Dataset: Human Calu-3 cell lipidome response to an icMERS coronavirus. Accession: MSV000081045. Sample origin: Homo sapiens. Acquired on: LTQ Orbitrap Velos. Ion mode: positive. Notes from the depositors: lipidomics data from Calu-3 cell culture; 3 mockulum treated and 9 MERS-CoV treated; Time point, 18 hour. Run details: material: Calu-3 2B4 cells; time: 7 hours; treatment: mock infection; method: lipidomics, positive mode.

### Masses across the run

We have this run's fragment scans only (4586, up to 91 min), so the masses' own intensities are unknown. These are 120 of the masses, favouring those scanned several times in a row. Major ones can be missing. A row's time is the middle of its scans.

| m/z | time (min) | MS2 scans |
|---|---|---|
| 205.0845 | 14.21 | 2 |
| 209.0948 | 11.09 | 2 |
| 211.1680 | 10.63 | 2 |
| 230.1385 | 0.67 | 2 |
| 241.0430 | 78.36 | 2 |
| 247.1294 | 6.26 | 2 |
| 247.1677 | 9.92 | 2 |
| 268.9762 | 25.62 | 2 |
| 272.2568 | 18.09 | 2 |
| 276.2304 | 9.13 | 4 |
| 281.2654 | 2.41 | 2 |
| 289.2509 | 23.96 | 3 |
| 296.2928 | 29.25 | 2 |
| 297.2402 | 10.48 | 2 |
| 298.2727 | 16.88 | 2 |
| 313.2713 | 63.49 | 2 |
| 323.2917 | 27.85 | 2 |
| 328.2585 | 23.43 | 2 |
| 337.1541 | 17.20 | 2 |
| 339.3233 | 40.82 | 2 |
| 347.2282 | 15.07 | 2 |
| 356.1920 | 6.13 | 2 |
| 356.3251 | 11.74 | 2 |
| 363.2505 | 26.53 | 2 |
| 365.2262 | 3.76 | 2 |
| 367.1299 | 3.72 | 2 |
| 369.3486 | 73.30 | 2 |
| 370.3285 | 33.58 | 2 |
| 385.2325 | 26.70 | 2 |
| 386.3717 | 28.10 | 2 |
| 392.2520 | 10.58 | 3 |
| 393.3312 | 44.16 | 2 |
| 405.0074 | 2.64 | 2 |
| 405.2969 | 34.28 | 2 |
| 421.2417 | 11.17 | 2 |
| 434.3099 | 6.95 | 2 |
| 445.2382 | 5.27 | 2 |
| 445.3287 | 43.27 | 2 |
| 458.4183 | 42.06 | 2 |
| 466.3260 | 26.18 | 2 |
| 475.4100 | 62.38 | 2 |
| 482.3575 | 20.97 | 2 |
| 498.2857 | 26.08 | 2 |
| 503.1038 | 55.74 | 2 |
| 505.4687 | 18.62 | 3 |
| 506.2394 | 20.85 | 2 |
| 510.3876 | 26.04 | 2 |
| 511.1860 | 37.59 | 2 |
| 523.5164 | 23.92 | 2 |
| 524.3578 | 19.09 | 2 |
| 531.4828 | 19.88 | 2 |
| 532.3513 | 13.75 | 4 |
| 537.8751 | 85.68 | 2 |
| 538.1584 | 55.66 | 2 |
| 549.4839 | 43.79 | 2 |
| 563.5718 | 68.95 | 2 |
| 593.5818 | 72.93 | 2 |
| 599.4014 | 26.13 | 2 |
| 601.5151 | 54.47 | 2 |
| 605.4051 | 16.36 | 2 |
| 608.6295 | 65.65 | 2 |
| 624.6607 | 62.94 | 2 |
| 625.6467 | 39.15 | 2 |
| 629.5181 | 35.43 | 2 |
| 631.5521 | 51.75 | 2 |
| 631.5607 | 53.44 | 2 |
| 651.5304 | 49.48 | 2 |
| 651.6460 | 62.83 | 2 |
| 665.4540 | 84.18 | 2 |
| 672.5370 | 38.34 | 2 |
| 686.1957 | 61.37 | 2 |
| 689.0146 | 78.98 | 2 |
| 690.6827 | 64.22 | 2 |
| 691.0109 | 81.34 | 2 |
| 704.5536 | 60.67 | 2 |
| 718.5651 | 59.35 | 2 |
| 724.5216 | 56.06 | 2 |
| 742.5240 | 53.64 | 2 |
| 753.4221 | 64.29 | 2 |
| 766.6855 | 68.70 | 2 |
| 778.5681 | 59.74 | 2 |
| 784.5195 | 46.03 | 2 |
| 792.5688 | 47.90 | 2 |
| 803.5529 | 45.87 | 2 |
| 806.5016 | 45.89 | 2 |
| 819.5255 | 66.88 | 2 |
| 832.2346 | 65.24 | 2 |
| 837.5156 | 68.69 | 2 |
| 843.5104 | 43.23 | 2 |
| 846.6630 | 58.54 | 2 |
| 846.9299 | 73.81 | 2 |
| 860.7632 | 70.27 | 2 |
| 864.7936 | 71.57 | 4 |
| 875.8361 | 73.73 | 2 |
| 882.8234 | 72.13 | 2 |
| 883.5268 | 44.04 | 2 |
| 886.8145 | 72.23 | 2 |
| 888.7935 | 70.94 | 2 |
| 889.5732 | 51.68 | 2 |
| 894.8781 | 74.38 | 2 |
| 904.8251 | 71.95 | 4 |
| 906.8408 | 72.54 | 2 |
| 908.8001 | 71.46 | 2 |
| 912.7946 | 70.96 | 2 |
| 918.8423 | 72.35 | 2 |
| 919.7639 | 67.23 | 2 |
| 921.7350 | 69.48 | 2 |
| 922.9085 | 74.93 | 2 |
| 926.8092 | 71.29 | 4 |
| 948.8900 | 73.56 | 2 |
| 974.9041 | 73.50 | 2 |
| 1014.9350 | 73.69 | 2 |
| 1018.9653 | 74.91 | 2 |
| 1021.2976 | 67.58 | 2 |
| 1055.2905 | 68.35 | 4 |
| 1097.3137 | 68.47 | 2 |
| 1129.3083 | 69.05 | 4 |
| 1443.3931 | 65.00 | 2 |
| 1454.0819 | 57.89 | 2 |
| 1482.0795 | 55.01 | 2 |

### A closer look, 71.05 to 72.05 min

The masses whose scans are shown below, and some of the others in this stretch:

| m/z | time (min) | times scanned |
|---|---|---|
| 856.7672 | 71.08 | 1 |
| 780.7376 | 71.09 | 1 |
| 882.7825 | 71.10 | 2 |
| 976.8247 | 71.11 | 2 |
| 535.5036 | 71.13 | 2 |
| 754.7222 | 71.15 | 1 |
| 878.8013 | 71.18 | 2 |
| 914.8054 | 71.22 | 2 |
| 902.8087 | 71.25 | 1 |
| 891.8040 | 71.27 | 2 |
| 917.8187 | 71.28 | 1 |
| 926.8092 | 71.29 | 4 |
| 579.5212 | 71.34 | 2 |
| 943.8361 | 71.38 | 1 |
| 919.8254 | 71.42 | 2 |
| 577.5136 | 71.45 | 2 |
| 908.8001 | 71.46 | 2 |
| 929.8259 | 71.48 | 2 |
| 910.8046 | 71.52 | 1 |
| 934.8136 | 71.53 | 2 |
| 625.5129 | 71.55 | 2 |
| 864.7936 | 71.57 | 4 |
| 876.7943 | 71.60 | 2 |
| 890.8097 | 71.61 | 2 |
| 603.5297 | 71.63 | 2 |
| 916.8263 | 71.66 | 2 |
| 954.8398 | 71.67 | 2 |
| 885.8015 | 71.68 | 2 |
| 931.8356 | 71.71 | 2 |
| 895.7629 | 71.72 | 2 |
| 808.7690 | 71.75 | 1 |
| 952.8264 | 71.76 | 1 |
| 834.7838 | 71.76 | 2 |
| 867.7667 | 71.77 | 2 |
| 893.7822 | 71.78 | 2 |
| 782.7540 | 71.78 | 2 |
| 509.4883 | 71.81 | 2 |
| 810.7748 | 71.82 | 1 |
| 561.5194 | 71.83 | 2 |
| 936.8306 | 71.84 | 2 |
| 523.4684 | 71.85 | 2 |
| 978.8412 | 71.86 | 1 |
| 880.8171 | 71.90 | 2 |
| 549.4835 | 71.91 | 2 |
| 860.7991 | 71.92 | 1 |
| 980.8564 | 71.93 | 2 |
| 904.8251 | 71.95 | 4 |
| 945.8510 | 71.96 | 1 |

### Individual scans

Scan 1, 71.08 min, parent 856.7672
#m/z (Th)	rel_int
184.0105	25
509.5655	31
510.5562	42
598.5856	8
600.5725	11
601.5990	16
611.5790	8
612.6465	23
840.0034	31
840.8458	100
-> Best ion formula, uncertain: C55H102NO5+. A better scan would help confirm this.

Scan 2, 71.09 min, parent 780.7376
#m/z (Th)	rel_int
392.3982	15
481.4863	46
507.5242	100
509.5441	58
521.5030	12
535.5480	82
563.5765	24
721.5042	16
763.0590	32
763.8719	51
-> Best ion formula, uncertain: C49H98NO5+.

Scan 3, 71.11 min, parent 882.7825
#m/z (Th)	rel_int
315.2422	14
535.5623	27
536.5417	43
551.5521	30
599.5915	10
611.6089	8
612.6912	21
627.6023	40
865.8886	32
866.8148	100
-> Best ion formula, uncertain: C57H104NO5+. A better scan would help confirm this.

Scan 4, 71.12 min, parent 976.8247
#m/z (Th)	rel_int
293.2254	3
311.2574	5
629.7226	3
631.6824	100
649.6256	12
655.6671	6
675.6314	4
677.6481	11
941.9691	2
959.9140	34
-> Best ion formula, uncertain: C63H110NO6+. A better scan would help confirm this.

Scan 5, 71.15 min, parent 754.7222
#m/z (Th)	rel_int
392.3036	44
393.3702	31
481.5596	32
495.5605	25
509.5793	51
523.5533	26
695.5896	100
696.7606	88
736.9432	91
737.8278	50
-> Best ion formula, uncertain: C47H96NO5+. A better scan would help confirm this.

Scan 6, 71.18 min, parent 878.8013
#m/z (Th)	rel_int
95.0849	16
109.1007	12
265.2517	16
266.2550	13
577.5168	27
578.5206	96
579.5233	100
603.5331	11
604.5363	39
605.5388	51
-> Fragments with one fitting formula: 109.1007 C8H13+, 95.0849 C7H11+. Formula: undetermined. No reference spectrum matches.

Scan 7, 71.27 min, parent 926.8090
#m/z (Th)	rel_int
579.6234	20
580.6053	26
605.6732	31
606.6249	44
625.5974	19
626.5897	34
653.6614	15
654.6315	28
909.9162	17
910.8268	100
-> Best ion formula, uncertain: C59H108NO6+.

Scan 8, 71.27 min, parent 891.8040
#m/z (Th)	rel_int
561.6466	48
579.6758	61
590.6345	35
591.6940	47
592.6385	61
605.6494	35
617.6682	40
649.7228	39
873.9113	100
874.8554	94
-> Best ion formula, uncertain: C55H107N2O6+. This ion alone may not settle the call.

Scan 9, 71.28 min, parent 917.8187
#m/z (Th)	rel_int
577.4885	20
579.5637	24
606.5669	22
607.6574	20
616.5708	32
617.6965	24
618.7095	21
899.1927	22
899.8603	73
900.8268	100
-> Best ion formula, uncertain: C57H109N2O6+. A better scan would help confirm this.

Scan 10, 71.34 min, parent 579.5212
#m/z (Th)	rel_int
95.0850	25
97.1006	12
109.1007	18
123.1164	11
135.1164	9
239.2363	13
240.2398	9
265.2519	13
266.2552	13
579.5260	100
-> Fragments with one fitting formula: 135.1164 C10H15+, 123.1164 C9H15+, 109.1007 C8H13+, 97.1006 C7H13+, 95.0850 C7H11+. Tentative formulas, best first: C39H67N2O+, score 0.12. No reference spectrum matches.

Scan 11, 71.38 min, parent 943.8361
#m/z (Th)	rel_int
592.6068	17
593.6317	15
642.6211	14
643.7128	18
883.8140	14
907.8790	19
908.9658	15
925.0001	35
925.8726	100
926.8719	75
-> Best ion formula, uncertain: C59H111N2O6+. This ion alone may not settle the call.

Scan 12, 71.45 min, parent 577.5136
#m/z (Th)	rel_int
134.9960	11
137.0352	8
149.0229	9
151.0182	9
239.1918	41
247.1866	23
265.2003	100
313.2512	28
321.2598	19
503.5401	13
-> Best ion formula, uncertain: C37H69O4+. A better scan would help confirm this.

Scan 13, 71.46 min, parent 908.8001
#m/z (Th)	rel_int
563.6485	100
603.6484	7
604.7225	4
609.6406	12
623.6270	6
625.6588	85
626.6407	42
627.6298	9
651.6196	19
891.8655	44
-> Best ion formula, uncertain: C59H106NO5+. This ion alone may not settle the call.
Peaks: m/z 563.6485 C40H83+; m/z 626.6407 C40H84NO3+

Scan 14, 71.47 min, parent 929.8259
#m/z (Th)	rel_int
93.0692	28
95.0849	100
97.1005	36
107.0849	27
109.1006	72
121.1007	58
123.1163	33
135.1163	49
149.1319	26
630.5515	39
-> Best ion formula, uncertain: C59H110NO6+.

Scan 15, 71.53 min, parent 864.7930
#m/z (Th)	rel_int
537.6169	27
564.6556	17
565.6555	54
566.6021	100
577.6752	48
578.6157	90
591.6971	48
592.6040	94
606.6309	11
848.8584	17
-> Best ion formula, uncertain: C54H106NO6+. A better scan would help confirm this.

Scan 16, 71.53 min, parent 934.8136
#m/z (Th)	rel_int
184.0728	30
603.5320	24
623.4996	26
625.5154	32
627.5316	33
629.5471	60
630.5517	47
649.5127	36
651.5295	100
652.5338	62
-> Best ion formula, uncertain: C61H108NO5+.

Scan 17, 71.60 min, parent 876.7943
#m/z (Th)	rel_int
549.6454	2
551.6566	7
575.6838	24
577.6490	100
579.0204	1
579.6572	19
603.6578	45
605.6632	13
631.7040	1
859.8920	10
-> Composition C55H106NO6+; not identified further. A better scan would help confirm this.

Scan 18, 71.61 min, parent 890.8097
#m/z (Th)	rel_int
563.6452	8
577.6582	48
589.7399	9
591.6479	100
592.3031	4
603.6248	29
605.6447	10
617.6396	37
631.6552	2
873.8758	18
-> Best ion formula, uncertain: C56H108NO6+. A better scan would help confirm this.

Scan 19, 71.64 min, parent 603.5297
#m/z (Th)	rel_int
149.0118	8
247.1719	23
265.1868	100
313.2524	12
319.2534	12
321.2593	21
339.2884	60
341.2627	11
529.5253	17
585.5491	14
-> Best ion formula, uncertain: C39H71O4+.

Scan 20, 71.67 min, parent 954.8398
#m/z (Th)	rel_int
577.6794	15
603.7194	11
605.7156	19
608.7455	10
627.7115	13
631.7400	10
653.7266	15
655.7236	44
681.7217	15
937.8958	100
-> Best ion formula, uncertain: C61H112NO6+.

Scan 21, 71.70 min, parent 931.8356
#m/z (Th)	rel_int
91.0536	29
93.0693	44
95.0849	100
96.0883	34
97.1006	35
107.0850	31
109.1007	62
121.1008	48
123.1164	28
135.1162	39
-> Best ion formula, uncertain: C58H111N2O6+. This ion alone may not settle the call.
Peaks: m/z 91.0536 C7H7+; m/z 93.0693 C7H9+; m/z 95.0849 C7H11+; m/z 97.1006 C7H13+; m/z 107.0850 C8H11+; m/z 109.1007 C8H13+; m/z 121.1008 C9H13+; m/z 123.1164 C9H15+; m/z 135.1162 C10H15+

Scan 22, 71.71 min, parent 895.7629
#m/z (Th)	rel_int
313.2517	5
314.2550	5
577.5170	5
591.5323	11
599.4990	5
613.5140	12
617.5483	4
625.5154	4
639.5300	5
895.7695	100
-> Likely formula C56H104O6 ([M+Na]+, ion C56H104NaO6+). Likely class: Glycerolipids.
Peaks: m/z 313.2517 C22H33O+; m/z 613.5140 C38H70NaO4+; m/z 625.5154 C39H70NaO4+; m/z 639.5300 C40H72NaO4+; m/z 895.7695 C56H104NaO6+ precursor

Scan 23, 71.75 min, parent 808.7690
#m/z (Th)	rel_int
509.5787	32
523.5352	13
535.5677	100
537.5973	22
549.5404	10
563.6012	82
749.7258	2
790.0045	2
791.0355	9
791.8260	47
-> Best ion formula, uncertain: C51H102NO5+. A better scan would help confirm this.

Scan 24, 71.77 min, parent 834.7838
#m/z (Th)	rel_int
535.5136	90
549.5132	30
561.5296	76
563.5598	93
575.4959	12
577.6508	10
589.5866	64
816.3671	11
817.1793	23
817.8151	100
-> Best ion formula, uncertain: C53H104NO5+.

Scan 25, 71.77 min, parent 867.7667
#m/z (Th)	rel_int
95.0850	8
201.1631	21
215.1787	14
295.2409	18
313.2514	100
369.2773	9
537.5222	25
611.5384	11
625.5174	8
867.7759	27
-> Fragments with one fitting formula: 95.0850 C7H11+. Formula: undetermined. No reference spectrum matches.

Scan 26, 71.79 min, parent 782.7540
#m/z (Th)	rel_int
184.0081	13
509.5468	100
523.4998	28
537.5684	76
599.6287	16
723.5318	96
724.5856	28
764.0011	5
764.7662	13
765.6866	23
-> Best ion formula, uncertain: C49H100NO5+. A better scan would help confirm this.

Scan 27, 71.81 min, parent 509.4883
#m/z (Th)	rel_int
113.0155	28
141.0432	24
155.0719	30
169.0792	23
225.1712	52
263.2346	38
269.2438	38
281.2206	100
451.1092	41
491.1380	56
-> Best ion formula, uncertain: C33H65O3+. A better scan would help confirm this. Much of the strong signal is not assigned to this ion.

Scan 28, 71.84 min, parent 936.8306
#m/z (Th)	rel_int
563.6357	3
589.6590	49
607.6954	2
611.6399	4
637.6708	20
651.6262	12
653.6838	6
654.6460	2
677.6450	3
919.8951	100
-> Best ion formula, uncertain: C61H110NO5+. A better scan would help confirm this.

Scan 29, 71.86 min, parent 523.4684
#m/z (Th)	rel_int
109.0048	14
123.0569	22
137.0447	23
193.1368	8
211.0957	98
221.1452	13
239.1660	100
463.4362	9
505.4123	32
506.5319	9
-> Composition C33H63O4+; not identified further. A better scan would help confirm this.

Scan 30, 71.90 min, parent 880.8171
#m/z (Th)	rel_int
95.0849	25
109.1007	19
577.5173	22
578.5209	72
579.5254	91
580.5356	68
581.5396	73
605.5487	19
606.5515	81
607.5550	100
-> Best ion formula, uncertain: C55H108NO6+. The selected precursor is its M+2 isotope peak.

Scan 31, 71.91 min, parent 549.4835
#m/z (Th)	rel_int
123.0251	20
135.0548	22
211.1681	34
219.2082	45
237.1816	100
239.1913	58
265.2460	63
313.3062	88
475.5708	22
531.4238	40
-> Composition C35H65O4+; not identified further. A better scan would help confirm this.

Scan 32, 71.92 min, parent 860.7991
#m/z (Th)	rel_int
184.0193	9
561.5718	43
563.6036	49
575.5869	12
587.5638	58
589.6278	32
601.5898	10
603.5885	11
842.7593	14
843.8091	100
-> Best ion formula, uncertain: C55H106NO5+.

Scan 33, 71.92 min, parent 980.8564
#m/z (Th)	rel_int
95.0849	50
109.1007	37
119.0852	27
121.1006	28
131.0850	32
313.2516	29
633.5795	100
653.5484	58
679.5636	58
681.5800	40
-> Composition C63H114NO6+; not identified further. Likely class: Glycerolipids.
Peaks: m/z 95.0849 C7H11+; m/z 109.1007 C8H13+; m/z 119.0852 C9H11+; m/z 121.1006 C9H13+; m/z 131.0850 C10H11+; m/z 313.2516 C22H33O+; m/z 633.5795 C41H77O4+; m/z 653.5484 C43H73O4+; m/z 679.5636 C45H75O4+; m/z 681.5800 C45H77O4+

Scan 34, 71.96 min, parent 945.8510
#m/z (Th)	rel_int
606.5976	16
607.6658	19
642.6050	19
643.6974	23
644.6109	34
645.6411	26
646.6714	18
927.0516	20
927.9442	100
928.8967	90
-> Best ion formula, uncertain: C59H113N2O6+. This ion alone may not settle the call.

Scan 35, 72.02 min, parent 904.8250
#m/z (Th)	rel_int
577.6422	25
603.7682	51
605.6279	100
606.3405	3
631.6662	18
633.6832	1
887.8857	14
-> Best ion formula, uncertain: C57H110NO6+. A better scan would help confirm this.

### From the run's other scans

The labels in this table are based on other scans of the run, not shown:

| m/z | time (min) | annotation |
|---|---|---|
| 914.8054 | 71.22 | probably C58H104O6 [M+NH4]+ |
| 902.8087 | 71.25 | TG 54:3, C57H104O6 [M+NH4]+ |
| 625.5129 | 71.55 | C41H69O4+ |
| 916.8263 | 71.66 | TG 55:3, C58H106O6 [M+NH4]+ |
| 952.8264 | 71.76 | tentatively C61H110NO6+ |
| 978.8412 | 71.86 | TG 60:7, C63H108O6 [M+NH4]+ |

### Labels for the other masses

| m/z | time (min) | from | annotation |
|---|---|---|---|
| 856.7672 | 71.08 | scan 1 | tentatively C55H102NO5+ |
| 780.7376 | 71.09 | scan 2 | tentatively C49H98NO5+ |
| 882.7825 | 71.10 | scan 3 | tentatively C57H104NO5+ |
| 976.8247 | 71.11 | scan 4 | tentatively C63H110NO6+ |
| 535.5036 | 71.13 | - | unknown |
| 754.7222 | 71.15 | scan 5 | tentatively C47H96NO5+ |
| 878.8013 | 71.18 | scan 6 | unknown |
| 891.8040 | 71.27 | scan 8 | tentatively C55H107N2O6+ |
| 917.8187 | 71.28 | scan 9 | tentatively C57H109N2O6+ |
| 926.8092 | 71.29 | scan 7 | tentatively C59H108NO6+ |
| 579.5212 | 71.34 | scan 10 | unknown |
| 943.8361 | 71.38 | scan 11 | tentatively C59H111N2O6+ |
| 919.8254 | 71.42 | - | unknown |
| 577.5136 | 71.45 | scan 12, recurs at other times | tentatively C37H69O4+ (perhaps background, or a peak's tail) |
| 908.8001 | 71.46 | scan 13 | tentatively C59H106NO5+ |
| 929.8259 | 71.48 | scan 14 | perhaps an isotope peak of C59H110NO6+ |
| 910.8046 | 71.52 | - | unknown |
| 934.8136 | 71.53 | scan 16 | tentatively C61H108NO5+ |
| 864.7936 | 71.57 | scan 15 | tentatively C54H106NO6+ |
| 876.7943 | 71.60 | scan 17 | probably C55H106NO6+ |
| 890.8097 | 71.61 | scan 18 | tentatively C56H108NO6+ |
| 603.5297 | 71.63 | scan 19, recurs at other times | tentatively C39H71O4+ (perhaps background, or a peak's tail) |
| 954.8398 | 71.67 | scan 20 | tentatively C61H112NO6+ |
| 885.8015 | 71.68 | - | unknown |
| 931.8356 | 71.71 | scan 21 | tentatively C58H111N2O6+ |
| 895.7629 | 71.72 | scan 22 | probably C56H104O6 [M+Na]+ |
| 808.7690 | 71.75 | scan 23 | tentatively C51H102NO5+ |
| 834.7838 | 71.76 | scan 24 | tentatively C53H104NO5+ |
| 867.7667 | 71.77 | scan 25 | unknown |
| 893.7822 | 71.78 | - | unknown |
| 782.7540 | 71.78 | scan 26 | tentatively C49H100NO5+ |
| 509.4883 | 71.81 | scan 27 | tentatively C33H65O3+ (the spectrum may be mixed) |
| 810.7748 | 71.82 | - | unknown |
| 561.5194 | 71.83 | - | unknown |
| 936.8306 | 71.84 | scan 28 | tentatively C61H110NO5+ |
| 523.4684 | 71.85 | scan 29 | probably C33H63O4+ |
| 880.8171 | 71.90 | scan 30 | perhaps an isotope peak of C55H108NO6+ |
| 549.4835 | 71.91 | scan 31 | probably C35H65O4+ |
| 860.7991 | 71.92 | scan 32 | tentatively C55H106NO5+ |
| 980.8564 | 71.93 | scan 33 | C63H114NO6+ |
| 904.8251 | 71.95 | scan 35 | tentatively C57H110NO6+ |
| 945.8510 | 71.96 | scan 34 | tentatively C59H113N2O6+ |